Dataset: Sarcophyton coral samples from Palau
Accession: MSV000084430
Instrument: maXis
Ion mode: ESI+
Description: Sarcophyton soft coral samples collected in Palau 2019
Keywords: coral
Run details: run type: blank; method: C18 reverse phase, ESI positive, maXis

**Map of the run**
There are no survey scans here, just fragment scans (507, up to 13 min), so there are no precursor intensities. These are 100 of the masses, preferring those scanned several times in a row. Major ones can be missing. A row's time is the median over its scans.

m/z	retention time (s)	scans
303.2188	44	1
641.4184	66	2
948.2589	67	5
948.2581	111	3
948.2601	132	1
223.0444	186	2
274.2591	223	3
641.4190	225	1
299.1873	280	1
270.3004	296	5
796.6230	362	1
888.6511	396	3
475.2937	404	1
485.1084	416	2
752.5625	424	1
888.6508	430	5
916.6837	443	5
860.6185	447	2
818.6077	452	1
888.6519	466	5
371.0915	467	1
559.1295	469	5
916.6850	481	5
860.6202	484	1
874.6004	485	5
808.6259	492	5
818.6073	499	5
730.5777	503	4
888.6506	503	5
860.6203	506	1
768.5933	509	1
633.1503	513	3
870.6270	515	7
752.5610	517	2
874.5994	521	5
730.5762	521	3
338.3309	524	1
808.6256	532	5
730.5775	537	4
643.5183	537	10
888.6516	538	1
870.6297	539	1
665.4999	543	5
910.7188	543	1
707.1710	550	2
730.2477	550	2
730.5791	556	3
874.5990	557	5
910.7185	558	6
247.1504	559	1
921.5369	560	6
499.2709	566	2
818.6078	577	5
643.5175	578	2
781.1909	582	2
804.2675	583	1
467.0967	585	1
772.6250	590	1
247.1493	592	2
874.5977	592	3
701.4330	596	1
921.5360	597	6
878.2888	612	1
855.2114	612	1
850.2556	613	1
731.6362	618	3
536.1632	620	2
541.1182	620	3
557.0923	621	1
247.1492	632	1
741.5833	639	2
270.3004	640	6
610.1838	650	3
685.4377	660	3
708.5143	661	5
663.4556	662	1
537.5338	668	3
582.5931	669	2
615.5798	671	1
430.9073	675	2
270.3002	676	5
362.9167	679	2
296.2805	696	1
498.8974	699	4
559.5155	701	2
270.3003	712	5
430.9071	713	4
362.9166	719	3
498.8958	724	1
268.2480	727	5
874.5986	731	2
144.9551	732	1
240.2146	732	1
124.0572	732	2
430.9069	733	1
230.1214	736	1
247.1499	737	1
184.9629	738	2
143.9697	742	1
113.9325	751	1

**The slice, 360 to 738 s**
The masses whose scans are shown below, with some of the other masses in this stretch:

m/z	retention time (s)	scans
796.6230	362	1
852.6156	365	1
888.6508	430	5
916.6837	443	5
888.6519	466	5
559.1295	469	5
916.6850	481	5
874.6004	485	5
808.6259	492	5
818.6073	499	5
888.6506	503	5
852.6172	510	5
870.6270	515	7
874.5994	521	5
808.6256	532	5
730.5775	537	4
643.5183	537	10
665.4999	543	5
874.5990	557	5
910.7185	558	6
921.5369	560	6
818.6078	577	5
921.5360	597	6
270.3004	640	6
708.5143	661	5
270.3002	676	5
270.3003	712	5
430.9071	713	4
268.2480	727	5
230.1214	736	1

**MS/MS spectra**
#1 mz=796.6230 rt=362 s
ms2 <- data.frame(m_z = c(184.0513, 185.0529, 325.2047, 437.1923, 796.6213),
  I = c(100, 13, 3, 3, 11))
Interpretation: A weak lead: PC 38:2, C46H88NO8P, [M+H-H2O]+. Confidence 0.56.

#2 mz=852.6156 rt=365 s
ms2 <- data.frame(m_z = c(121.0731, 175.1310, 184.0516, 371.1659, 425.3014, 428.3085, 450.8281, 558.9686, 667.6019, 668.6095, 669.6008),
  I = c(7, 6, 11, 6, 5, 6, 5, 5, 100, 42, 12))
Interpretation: Assigned ions: 669.6008 C41H81O6+, 668.6095 C41H83NO3P+, 667.6019 C45H79O3+, 425.3014 C21H46O6P+. Ion formula probably C48H87NO9P+. Confidence 0.52.

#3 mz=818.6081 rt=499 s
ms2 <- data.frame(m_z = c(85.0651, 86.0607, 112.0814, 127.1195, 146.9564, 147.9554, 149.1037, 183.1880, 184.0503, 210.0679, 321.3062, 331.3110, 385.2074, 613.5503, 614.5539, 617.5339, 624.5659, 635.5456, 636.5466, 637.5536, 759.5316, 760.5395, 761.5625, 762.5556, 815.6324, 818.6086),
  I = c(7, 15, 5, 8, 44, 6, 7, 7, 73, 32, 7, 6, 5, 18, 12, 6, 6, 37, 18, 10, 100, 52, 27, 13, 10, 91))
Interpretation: Neutral losses: C3H9N to 759.5316. By mass alone: 85.0651 C5H9O+.

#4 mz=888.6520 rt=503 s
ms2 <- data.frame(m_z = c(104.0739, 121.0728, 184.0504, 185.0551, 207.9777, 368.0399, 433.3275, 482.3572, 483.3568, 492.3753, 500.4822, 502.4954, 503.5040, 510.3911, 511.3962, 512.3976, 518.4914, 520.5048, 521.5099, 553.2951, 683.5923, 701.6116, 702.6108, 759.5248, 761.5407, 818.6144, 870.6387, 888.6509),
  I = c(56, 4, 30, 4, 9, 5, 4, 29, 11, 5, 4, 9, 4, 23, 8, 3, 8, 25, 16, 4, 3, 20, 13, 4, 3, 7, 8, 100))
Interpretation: Neutral losses: H2O to 870.6387.

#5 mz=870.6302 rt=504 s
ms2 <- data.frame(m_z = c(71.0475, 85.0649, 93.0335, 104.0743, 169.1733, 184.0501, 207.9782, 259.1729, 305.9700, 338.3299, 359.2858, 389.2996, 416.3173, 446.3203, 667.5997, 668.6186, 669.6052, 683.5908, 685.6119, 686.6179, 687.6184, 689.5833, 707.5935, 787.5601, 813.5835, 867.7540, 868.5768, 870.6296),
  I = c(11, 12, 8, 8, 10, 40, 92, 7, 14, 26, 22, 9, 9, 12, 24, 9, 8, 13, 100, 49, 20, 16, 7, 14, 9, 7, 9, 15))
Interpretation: By mass alone: 93.0335 C6H5O+, 85.0649 C5H9O+.

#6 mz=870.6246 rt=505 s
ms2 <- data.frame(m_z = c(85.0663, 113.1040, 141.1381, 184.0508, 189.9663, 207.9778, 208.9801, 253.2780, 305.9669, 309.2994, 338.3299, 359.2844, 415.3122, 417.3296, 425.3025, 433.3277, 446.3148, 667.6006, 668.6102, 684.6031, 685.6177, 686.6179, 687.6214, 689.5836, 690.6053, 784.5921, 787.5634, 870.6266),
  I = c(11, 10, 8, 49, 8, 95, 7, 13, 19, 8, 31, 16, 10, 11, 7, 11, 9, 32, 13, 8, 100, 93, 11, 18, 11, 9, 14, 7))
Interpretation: By mass alone: 141.1381 C8H17N2+.

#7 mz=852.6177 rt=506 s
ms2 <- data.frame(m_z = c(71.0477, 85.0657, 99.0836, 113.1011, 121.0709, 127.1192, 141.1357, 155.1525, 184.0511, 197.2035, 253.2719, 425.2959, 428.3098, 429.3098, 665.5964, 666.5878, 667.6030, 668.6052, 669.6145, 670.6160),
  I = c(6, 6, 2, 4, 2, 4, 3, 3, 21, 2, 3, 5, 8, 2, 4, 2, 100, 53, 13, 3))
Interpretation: Assigned product ions: 667.6030 C45H79O3+, 85.0657 C5H9O+. Ion formula probably C48H87NO9P+. Confidence 0.52.

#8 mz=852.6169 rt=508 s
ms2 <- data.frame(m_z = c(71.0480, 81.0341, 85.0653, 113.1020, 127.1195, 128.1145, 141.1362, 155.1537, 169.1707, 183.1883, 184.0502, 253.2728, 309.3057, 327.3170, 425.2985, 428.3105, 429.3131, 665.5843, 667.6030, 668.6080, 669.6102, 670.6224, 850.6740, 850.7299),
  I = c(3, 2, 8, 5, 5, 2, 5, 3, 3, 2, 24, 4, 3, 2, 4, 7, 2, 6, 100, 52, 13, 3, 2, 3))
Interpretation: Ion formula probably C48H87NO9P+. Confidence 0.52.

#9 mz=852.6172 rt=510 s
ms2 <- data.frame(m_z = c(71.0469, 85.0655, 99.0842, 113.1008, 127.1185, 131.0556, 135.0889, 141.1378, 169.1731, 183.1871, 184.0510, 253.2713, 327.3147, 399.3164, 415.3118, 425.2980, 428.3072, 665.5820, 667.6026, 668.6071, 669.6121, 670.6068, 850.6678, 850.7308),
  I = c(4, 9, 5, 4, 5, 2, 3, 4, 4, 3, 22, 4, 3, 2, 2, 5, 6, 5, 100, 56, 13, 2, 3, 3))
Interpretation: Fragments: 667.6026 C45H79O3+, 85.0655 C5H9O+. Ion formula probably C48H87NO9P+. Confidence 0.52.

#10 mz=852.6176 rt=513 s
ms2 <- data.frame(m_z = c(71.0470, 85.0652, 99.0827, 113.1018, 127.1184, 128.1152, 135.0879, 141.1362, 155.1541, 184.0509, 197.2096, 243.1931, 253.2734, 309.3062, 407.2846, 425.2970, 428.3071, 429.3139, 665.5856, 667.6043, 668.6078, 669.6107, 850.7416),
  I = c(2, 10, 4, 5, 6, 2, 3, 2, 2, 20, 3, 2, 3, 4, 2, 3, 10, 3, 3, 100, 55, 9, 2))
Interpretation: Assigned ions: 667.6043 C45H79O3+, 85.0652 C5H9O+. Ion formula probably C48H87NO9P+. Confidence 0.52.

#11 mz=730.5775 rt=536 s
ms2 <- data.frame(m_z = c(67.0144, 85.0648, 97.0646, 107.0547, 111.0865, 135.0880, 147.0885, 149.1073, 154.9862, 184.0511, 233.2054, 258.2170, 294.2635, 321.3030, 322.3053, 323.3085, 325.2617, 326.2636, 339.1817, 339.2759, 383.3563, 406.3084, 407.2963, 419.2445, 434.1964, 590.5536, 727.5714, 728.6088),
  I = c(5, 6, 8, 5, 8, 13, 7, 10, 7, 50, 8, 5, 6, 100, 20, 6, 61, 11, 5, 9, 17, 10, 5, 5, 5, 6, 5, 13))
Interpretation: By mass alone: 149.1073 C9H13N2+, 97.0646 C6H9O+, 85.0648 C5H9O+.

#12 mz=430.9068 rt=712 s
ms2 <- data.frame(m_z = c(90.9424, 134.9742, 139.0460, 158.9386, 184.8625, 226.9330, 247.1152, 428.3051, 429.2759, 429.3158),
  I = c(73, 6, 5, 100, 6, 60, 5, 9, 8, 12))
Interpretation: Likely inorganic or metal-containing ion. Confidence 0.80.

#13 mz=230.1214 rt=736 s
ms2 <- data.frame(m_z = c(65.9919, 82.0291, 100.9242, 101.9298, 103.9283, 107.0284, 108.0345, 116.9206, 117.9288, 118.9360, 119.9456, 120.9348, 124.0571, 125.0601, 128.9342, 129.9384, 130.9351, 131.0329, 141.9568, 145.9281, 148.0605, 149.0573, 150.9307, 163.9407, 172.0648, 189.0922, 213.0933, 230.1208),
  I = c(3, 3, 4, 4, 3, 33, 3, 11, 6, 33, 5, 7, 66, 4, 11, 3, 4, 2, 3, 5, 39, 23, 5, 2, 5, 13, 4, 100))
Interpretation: By mass alone: 82.0291 C4H4NO+.

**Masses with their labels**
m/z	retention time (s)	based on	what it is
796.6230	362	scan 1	tentatively PC 38:2, C46H88NO8P [M+H-H2O]+
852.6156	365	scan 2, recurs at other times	tentatively C48H87NO9P+ (perhaps background, or a peak's tail)
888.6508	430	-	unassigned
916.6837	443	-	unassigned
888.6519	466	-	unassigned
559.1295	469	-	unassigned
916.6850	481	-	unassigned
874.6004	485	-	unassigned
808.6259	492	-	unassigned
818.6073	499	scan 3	unassigned
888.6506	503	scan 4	unassigned
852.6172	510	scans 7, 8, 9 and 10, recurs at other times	tentatively C48H87NO9P+ (perhaps background, or a peak's tail)
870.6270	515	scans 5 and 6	unassigned
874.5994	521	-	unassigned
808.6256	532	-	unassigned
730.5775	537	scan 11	unassigned
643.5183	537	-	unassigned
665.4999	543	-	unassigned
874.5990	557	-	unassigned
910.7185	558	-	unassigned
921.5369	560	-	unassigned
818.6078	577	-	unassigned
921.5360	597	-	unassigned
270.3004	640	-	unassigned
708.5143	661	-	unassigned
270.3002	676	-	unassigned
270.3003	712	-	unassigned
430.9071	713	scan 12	probably an inorganic or metal-containing ion
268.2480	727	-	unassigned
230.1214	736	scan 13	unassigned